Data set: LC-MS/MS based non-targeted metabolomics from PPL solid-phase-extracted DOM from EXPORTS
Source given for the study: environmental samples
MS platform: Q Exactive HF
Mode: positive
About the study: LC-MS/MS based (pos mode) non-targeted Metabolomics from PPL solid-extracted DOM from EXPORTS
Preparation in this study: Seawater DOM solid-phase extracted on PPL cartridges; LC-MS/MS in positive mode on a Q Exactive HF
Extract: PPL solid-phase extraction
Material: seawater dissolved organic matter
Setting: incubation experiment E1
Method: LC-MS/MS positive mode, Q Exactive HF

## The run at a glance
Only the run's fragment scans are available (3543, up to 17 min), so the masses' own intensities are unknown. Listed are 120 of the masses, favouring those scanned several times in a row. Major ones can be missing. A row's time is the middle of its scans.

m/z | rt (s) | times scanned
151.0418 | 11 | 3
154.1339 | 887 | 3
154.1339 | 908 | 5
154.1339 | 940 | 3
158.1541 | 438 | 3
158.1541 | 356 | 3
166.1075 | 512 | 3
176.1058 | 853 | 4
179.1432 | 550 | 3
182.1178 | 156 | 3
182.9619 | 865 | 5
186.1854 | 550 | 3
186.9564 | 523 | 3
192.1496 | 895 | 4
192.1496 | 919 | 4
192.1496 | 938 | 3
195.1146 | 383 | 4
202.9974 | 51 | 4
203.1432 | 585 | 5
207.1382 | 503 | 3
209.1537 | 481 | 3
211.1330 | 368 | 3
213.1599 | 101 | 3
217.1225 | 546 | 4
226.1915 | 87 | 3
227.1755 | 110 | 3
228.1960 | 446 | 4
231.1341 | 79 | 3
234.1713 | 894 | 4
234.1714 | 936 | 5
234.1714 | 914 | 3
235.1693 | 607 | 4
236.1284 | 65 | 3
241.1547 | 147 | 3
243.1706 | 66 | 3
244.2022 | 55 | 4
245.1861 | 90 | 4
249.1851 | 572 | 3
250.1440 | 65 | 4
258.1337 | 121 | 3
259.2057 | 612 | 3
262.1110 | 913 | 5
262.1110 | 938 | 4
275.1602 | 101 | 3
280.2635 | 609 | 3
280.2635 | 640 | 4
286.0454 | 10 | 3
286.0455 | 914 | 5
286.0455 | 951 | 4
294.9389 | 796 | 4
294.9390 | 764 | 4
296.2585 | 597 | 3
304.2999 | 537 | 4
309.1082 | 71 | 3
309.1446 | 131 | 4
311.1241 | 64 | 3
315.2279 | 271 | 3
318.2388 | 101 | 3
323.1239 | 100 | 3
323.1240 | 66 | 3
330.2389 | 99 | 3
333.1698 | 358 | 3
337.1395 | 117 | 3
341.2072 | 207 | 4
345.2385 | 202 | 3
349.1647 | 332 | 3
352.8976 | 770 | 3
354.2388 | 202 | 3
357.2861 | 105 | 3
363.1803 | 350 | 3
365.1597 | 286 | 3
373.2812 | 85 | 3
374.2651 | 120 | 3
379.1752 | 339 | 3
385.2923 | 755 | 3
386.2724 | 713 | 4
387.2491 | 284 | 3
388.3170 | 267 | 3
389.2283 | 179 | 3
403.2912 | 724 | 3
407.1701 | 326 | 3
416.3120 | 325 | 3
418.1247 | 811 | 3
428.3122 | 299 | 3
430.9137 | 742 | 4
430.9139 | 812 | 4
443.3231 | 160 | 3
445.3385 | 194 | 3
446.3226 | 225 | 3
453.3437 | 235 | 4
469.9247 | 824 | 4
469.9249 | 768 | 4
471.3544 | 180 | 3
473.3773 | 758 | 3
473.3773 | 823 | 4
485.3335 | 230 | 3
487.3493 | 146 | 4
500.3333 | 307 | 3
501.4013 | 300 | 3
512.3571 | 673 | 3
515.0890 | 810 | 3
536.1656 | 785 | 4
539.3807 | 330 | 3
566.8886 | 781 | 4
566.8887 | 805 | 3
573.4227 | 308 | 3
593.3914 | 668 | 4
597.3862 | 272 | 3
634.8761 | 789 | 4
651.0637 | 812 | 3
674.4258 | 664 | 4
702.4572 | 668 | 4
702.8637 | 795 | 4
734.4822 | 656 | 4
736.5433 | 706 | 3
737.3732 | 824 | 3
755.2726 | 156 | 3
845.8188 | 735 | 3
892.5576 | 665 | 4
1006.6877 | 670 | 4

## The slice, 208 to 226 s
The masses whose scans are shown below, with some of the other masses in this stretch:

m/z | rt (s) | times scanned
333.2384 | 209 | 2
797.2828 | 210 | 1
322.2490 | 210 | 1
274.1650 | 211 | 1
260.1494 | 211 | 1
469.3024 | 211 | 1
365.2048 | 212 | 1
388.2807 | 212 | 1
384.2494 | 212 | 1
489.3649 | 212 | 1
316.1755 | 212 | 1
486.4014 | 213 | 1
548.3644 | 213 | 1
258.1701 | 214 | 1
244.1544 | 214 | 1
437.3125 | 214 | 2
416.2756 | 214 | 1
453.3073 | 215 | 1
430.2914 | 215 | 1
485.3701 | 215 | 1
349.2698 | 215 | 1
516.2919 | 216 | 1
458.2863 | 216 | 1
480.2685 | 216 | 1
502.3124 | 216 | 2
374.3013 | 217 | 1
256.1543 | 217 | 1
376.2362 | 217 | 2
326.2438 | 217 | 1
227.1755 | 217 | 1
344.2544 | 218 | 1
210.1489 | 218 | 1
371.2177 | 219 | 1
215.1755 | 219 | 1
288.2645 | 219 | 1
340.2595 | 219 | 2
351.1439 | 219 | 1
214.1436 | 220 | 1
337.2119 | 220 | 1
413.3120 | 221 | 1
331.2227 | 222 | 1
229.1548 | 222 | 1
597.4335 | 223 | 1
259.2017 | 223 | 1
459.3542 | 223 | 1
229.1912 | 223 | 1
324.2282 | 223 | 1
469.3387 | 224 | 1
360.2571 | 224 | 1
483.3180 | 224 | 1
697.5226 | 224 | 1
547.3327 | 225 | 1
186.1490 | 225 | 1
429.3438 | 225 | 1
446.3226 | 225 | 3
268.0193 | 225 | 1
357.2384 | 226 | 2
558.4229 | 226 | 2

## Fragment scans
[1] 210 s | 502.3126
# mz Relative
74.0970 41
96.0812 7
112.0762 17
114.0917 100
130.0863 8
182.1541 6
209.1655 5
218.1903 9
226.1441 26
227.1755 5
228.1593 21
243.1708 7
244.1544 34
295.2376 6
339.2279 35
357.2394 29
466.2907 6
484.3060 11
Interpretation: By mass alone: 130.0863 C6H12NO2+, 114.0917 C6H12NO+, 112.0762 C6H10NO+, 96.0812 C6H10N+, 74.0970 C4H12N+.

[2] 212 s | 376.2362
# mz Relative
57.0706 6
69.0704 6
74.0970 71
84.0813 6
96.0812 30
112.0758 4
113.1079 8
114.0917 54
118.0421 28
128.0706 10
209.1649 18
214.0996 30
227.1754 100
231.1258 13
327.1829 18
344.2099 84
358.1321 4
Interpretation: By mass alone: 114.0917 C6H12NO+, 113.1079 C6H13N2+, 96.0812 C6H10N+, 84.0813 C5H10N+, 74.0970 C4H12N+, 69.0704 C5H9+.

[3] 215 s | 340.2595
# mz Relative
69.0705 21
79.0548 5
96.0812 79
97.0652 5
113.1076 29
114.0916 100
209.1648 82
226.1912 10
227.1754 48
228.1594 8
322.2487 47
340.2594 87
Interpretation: [M+H]+ of C18H33N3O3, probably O=C1CCCCCNC(=O)CCCCCNC(=O)CCCCCN1. (p = 0.75).
Assigned peaks: 340.2594 C18H34N3O3+ precursor | 228.1594 C12H22NO3+ | 227.1754 C12H23N2O2+ | 209.1648 C12H21N2O+ | 114.0916 C6H12NO+ | 113.1076 C6H13N2+ | 97.0652 C6H9O+ | 96.0812 C6H10N+ | 79.0548 C6H7+ | 69.0705 C5H9+
Candidates for C18H33N3O3 [M+H]+, with the chance of each: 75% O=C1CCCCCNC(=O)CCCCCNC(=O)CCCCCN1 | 25% not listed

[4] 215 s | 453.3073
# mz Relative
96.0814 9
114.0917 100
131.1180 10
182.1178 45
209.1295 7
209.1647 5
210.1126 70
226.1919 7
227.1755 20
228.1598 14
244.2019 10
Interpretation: Tentative composition C23H41N4O5+. (p = 0.58).
Assigned peaks: 244.2019 C12H26N3O2+ | 228.1598 C12H22NO3+ | 227.1755 C12H23N2O2+ | 226.1919 C12H24N3O+ | 210.1126 C11H16NO3+ | 209.1647 C12H21N2O+ | 209.1295 C11H17N2O2+ | 182.1178 C10H16NO2+ | 131.1180 C6H15N2O+ | 114.0917 C6H12NO+ | 96.0814 C6H10N+
Candidates for C23H40N4O5 [M+H]+, with the chance of each: 11% CC1CC(=O)N(CCCCCC(=O)NCCCCCC(=O)NCCCCCC(N)=O)C1=O (in silico) | 89% not listed

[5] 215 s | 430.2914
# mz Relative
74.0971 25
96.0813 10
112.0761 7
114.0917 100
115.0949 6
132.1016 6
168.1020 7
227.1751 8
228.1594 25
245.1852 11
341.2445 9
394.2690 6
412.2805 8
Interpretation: Ranked ion formulas (unconfirmed): C21H40N3O6+, score 0.65. If right, neutral C21H39N3O6, [M+H]+. Assuming C21H40N3O6+: assigned ions: 341.2445 C18H33N2O4+, 228.1594 C12H22NO3+, 168.1020 C9H14NO2+, 132.1016 C6H14NO2+, 114.0917 C6H12NO+, 112.0761 C6H10NO+, 96.0813 C6H10N+, 74.0971 C4H12N+.

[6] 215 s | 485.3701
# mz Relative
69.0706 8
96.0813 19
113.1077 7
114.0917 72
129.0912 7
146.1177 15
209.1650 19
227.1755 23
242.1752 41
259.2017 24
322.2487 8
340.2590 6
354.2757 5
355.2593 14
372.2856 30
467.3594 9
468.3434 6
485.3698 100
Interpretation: Ion C25H49N4O5+, likely [M+H]+ of C25H48N4O5; structure open. (p = 1.00). Likely class: Carboxylic acids and derivatives.
Assigned peaks: 485.3698 C25H49N4O5+ precursor | 354.2757 C19H36N3O3+ | 259.2017 C13H27N2O3+ | 242.1752 C13H24NO3+ | 227.1755 C12H23N2O2+ | 209.1650 C12H21N2O+ | 146.1177 C7H16NO2+ | 129.0912 C7H13O2+ | 114.0917 C6H12NO+ | 113.1077 C6H13N2+ | 96.0813 C6H10N+ | 69.0706 C5H9+
Candidates for C25H48N4O5 [M+H]+, with the chance of each: 21% COC(=O)CCCCCNC(=O)CCCCCNC(=O)CCCCCNC(=O)CCCCCN (in silico) | 79% not listed

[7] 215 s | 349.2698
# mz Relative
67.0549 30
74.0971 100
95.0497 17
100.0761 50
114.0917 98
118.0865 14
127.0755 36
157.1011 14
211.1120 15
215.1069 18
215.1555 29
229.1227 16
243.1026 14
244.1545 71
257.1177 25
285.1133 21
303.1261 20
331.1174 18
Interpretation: By mass alone: 127.0755 C7H11O2+, 118.0865 C5H12NO2+, 114.0917 C6H12NO+, 100.0761 C5H10NO+, 95.0497 C6H7O+, 74.0971 C4H12N+, 67.0549 C5H7+.

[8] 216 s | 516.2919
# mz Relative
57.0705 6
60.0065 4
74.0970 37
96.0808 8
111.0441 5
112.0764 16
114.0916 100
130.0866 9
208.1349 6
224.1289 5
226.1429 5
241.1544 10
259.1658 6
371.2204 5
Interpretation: By mass alone: 130.0866 C6H12NO2+, 114.0916 C6H12NO+, 112.0764 C6H10NO+, 96.0808 C6H10N+, 74.0970 C4H12N+, 57.0705 C4H9+.

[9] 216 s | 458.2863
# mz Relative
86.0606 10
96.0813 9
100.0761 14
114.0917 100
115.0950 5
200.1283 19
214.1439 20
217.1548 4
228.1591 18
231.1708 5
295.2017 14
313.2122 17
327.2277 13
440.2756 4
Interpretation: Ion C22H40N3O7+, likely [M+H]+ of C22H39N3O7; structure open. (p = 0.87).
Assigned peaks: 295.2017 C16H27N2O3+ | 231.1708 C11H23N2O3+ | 217.1548 C10H21N2O3+ | 214.1439 C11H20NO3+ | 200.1283 C10H18NO3+ | 114.0917 C6H12NO+ | 100.0761 C5H10NO+ | 96.0813 C6H10N+ | 86.0606 C4H8NO+

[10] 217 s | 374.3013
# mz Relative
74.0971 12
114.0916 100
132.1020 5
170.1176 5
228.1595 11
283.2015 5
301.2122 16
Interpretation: Ranked ion formulas (unconfirmed): C19H40N3O4+, score 0.13. By mass alone: 132.1020 C6H14NO2+, 114.0916 C6H12NO+, 74.0971 C4H12N+.

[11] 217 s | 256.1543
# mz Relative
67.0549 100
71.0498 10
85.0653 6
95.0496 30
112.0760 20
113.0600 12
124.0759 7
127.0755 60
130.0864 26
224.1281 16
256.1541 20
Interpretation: The ion is C13H22NO4+. (p = 0.99).
Assigned peaks: 256.1541 C13H22NO4+ precursor | 224.1281 C12H18NO3+ loss of CH4O | 130.0864 C6H12NO2+ | 127.0755 C7H11O2+ | 124.0759 C7H10NO+ | 113.0600 C6H9O2+ | 112.0760 C6H10NO+ | 95.0496 C6H7O+ | 85.0653 C5H9O+ | 71.0498 C4H7O+ | 67.0549 C5H7+

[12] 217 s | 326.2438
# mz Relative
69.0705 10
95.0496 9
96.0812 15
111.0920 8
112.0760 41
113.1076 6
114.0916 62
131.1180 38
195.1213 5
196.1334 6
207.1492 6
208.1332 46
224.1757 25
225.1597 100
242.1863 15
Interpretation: Tentative composition C17H32N3O3+. (p = 0.79).
Assigned peaks: 242.1863 C12H24N3O2+ loss of C5H8O | 225.1597 C12H21N2O2+ | 224.1757 C12H22N3O+ | 208.1332 C12H18NO2+ | 207.1492 C12H19N2O+ | 196.1334 C11H18NO2+ | 131.1180 C6H15N2O+ | 114.0916 C6H12NO+ | 113.1076 C6H13N2+ | 112.0760 C6H10NO+ | 111.0920 C6H11N2+ | 96.0812 C6H10N+ | 95.0496 C6H7O+ | 69.0705 C5H9+

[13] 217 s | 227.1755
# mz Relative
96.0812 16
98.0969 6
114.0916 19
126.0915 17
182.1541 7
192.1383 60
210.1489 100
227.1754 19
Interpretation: Ion C12H23N2O2+, likely [M+H]+ of C12H22N2O2; structure open. (p = 0.72).
Assigned peaks: 227.1754 C12H23N2O2+ precursor | 210.1489 C12H20NO2+ loss of NH3 | 192.1383 C12H18NO+ loss of H2O + NH3 | 182.1541 C11H20NO+ loss of CH3NO | 126.0915 C7H12NO+ | 114.0916 C6H12NO+ | 98.0969 C6H12N+ | 96.0812 C6H10N+

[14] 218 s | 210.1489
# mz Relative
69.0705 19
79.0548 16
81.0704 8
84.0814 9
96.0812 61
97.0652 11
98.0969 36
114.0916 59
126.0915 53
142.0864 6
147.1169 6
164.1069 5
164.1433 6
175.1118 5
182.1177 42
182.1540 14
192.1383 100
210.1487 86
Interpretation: Appears at about the same time as scan 13, and the two masses fit one molecule, C12H22N2O2, as [M+H]+ there and [M+H-NH3]+ here. That would make the ion C12H20NO2+.
Assigned peaks: 210.1487 C12H20NO2+ precursor | 192.1383 C12H18NO+ loss of H2O | 182.1540 C11H20NO+ loss of CO | 182.1177 C10H16NO2+ loss of C2H4 | 175.1118 C12H15O+ loss of H2O + NH3 | 164.1433 C11H18N+ loss of CH2O2 | 164.1069 C10H14NO+ loss of C2H6O | 147.1169 C11H15+ loss of CH5NO2 | 142.0864 C7H12NO2+ loss of C5H8 | 126.0915 C7H12NO+ loss of C5H8O | 114.0916 C6H12NO+ loss of C6H8O | 98.0969 C6H12N+ | 97.0652 C6H9O+ | 96.0812 C6H10N+ | 84.0814 C5H10N+ | 81.0704 C6H9+ | 79.0548 C6H7+ | 69.0705 C5H9+

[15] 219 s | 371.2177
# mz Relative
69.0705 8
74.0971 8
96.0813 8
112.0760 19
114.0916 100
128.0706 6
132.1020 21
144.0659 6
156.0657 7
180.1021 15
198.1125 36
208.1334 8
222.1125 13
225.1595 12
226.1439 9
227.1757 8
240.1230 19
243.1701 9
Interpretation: Ion C18H31N2O6+, likely [M+H]+ of C18H30N2O6; structure open. (p = 0.83).
Assigned peaks: 240.1230 C12H18NO4+ | 227.1757 C12H23N2O2+ | 226.1439 C12H20NO3+ | 222.1125 C12H16NO3+ | 208.1334 C12H18NO2+ | 198.1125 C10H16NO3+ | 180.1021 C10H14NO2+ | 156.0657 C7H10NO3+ | 144.0659 C6H10NO3+ | 132.1020 C6H14NO2+ | 128.0706 C6H10NO2+ | 114.0916 C6H12NO+ | 112.0760 C6H10NO+ | 96.0813 C6H10N+ | 74.0971 C4H12N+ | 69.0705 C5H9+

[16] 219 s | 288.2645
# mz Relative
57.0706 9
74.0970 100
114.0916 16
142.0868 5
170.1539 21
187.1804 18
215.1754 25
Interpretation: Ranked ion formulas (unconfirmed): C15H34N3O2+, score 0.21. By mass alone: 114.0916 C6H12NO+, 74.0970 C4H12N+.

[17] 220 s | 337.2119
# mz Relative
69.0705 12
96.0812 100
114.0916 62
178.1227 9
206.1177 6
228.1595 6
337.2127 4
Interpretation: Ion C18H29N2O4+, likely [M+H]+ of C18H28N2O4; structure open. (p = 0.82).
Assigned peaks: 337.2127 C18H29N2O4+ precursor | 228.1595 C12H22NO3+ | 206.1177 C12H16NO2+ | 178.1227 C11H16NO+ | 114.0916 C6H12NO+ | 96.0812 C6H10N+ | 69.0705 C5H9+

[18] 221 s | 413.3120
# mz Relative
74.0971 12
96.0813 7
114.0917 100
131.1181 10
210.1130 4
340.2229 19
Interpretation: Ranked ion formulas (unconfirmed): C21H41N4O4+, score 0.14. By mass alone: 131.1181 C6H15N2O+, 114.0917 C6H12NO+, 96.0813 C6H10N+, 74.0971 C4H12N+.

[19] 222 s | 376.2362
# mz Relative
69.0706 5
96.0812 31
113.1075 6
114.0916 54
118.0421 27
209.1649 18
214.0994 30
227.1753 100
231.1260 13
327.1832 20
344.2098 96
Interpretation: By mass alone: 114.0916 C6H12NO+, 113.1075 C6H13N2+, 96.0812 C6H10N+, 69.0706 C5H9+.

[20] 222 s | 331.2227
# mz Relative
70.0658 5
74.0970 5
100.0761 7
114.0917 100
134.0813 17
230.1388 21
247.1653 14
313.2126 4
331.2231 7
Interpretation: Ion C16H31N2O5+, likely [M+H]+ of C16H30N2O5; structure open. (p = 0.93).
Assigned peaks: 331.2231 C16H31N2O5+ precursor | 313.2126 C16H29N2O4+ loss of H2O | 247.1653 C11H23N2O4+ loss of C5H8O | 230.1388 C11H20NO4+ | 134.0813 C5H12NO3+ | 114.0917 C6H12NO+ | 100.0761 C5H10NO+ | 74.0970 C4H12N+ | 70.0658 C4H8N+

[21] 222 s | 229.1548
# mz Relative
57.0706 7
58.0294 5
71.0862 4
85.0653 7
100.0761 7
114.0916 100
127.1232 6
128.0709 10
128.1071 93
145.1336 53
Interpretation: Ion C11H21N2O3+, likely [M+H]+ of C11H20N2O3; structure open. (p = 0.71).
Assigned peaks: 145.1336 C7H17N2O+ loss of C4H4O2 | 128.1071 C7H14NO+ | 128.0709 C6H10NO2+ | 127.1232 C7H15N2+ | 114.0916 C6H12NO+ | 100.0761 C5H10NO+ | 85.0653 C5H9O+ | 71.0862 C5H11+ | 58.0294 C2H4NO+ | 57.0706 C4H9+

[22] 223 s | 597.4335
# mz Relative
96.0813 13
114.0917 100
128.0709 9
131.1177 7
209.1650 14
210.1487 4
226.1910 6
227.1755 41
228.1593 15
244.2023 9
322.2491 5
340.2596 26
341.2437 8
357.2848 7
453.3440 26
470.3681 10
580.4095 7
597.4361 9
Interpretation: Ion C30H57N6O6+, likely [M+H]+ of C30H56N6O6; structure open. (p = 0.88).
Assigned peaks: 597.4361 C30H57N6O6+ precursor | 580.4095 C30H54N5O6+ loss of NH3 | 453.3440 C24H45N4O4+ | 340.2596 C16H32N6O2+• | 322.2491 C18H32N3O2+ | 244.2023 C12H26N3O2+ | 227.1755 C12H23N2O2+ | 210.1487 C12H20NO2+ | 209.1650 C12H21N2O+ | 131.1177 C6H15N2O+ | 128.0709 C6H10NO2+ | 114.0917 C6H12NO+ | 96.0813 C6H10N+
Candidates for C30H56N6O6 [M+H]+, with the chance of each: 19% NC(=O)CCCCCNC(=O)CCCCCNC(=O)CCCCCNC(=O)CCCCCNC(=O)CCCCC(N)=O (in silico) | 81% not listed

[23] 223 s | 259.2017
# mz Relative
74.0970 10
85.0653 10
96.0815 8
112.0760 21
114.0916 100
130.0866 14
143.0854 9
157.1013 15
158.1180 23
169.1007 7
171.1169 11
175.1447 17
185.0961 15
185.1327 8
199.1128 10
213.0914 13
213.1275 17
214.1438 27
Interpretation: Tentative composition C13H27N2O3+. (p = 0.54).
Assigned peaks: 214.1438 C11H20NO3+ loss of C2H7N | 175.1447 C8H19N2O2+ loss of C5H8O | 158.1180 C8H16NO2+ | 130.0866 C6H12NO2+ | 114.0916 C6H12NO+ | 112.0760 C6H10NO+ | 96.0815 C6H10N+ | 85.0653 C5H9O+ | 74.0970 C4H12N+

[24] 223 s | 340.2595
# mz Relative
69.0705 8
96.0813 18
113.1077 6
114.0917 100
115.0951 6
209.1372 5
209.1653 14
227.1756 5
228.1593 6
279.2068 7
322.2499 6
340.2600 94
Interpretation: [M+H]+ of C18H33N3O3; best candidate, uncertain: O=C1CCCCCNC(=O)CCCCCNC(=O)CCCCCN1. (p = 0.69).
Assigned peaks: 340.2600 C18H34N3O3+ precursor | 322.2499 C18H32N3O2+ loss of H2O | 279.2068 C16H27N2O2+ loss of C2H7NO | 228.1593 C12H22NO3+ | 227.1756 C12H23N2O2+ | 209.1653 C12H21N2O+ | 114.0917 C6H12NO+ | 113.1077 C6H13N2+ | 96.0813 C6H10N+ | 69.0705 C5H9+
Candidates, with the chance of each: 69% O=C1CCCCCNC(=O)CCCCCNC(=O)CCCCCN1 as [M+H]+ | 5% 6-[6-(6-aminohexanoylamino)hexanoylamino]hexanoic acid, NCCCCCC(=O)NCCCCCC(=O)NCCCCCC(=O)O as [M+H-H2O]+ | 26% not listed

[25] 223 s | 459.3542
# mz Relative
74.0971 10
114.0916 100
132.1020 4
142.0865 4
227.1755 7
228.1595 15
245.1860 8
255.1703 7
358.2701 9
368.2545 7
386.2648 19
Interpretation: Ranked ion formulas (unconfirmed): C23H47N4O5+, score 0.12. By mass alone: 114.0916 C6H12NO+, 74.0971 C4H12N+.

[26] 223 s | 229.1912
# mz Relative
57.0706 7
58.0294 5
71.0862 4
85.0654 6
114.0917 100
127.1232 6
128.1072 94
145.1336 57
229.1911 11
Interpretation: Ion C12H25N2O2+, likely [M+H]+ of C12H24N2O2; structure open. (p = 0.99).
Assigned peaks: 229.1911 C12H25N2O2+ precursor | 145.1336 C7H17N2O+ loss of C5H8O | 128.1072 C7H14NO+ | 127.1232 C7H15N2+ | 114.0917 C6H12NO+ | 85.0654 C5H9O+ | 71.0862 C5H11+ | 58.0294 C2H4NO+ | 57.0706 C4H9+

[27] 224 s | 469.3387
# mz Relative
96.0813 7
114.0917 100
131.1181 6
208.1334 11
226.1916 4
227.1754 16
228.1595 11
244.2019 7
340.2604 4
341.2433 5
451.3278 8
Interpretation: Ion C24H45N4O5+, likely [M+H]+ of C24H44N4O5; structure open. (p = 0.94). Likely class: Fatty Acyls.
Assigned peaks: 340.2604 C18H34N3O3+ | 244.2019 C12H26N3O2+ | 228.1595 C12H22NO3+ | 227.1754 C12H23N2O2+ | 226.1916 C12H24N3O+ | 208.1334 C12H18NO2+ | 131.1181 C6H15N2O+ | 114.0917 C6H12NO+ | 96.0813 C6H10N+
Candidates for C24H44N4O5 [M+H]+, with the chance of each: 12% CC(=O)CCCC(=O)NCCCCCC(=O)NCCCCCC(=O)NCCCCCC(N)=O (in silico) | 88% not listed

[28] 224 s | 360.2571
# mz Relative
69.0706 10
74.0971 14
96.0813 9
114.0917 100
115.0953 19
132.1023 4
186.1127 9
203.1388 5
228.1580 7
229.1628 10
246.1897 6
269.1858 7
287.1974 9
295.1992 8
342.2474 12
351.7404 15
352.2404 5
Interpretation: Tentative composition C18H35N2O5+. The selected precursor is its M+1 isotope peak. (p = 0.60)

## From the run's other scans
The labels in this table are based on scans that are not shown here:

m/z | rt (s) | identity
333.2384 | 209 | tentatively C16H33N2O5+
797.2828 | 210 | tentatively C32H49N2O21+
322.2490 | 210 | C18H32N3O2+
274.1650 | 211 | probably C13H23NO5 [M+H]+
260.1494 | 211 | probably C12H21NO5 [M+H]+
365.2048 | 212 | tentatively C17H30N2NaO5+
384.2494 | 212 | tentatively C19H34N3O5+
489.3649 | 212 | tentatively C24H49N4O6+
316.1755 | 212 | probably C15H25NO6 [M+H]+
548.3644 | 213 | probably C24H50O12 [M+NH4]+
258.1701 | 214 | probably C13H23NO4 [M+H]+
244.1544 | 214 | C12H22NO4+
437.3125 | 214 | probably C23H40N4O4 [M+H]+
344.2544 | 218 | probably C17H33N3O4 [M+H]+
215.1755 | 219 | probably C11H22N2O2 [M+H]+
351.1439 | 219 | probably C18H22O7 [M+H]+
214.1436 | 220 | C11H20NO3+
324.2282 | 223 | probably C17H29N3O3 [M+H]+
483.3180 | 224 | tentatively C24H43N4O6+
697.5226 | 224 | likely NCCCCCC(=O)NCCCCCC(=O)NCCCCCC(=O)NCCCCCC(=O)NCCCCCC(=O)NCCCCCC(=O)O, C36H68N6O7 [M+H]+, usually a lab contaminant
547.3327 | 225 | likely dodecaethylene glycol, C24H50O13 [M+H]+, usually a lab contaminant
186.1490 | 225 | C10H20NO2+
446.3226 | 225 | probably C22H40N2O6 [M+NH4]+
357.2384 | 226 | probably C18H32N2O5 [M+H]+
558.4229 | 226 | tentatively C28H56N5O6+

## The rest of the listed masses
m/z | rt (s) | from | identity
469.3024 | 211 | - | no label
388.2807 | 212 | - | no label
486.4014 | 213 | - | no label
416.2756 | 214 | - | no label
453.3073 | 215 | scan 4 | tentatively C23H41N4O5+
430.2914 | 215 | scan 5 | no label
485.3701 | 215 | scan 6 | probably C25H48N4O5 [M+H]+
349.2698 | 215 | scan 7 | no label
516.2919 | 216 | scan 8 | no label
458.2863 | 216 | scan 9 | probably C22H39N3O7 [M+H]+
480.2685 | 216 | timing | probably [M+Na]+ of the molecule that gives 458.2863 (C22H39N3O7)
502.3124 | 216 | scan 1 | no label
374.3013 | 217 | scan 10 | no label
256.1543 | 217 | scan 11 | C13H22NO4+
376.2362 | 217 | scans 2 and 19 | no label
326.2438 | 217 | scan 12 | tentatively C17H32N3O3+
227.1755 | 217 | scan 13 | probably C12H22N2O2 [M+H]+
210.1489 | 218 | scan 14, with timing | probably [M+H-NH3]+ of the molecule that gives 227.1755 (C12H22N2O2)
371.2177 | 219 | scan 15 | probably C18H30N2O6 [M+H]+
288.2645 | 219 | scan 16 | no label
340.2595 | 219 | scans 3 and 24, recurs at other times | likely O=C1CCCCCNC(=O)CCCCCNC(=O)CCCCCN1, C18H33N3O3 [M+H]+, usually a lab contaminant (perhaps background, or a peak's tail)
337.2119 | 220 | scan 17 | probably C18H28N2O4 [M+H]+
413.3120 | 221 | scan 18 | no label
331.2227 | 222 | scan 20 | probably C16H30N2O5 [M+H]+
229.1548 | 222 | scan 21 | probably C11H20N2O3 [M+H]+
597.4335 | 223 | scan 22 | probably C30H56N6O6 [M+H]+
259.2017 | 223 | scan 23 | tentatively C13H27N2O3+
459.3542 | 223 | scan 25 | no label
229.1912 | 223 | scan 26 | probably C12H24N2O2 [M+H]+
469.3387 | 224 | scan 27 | probably C24H44N4O5 [M+H]+
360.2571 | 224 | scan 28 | perhaps an isotope peak of C18H35N2O5+
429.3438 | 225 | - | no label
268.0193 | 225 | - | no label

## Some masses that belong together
- At 216 s, 2 masses probably come from one molecule, C22H39N3O7: 458.2863 [M+H]+ and 480.2685 [M+Na]+.
- At 217 s, 2 masses probably come from one molecule, C12H22N2O2: 227.1755 [M+H]+ and 210.1489 [M+H-NH3]+.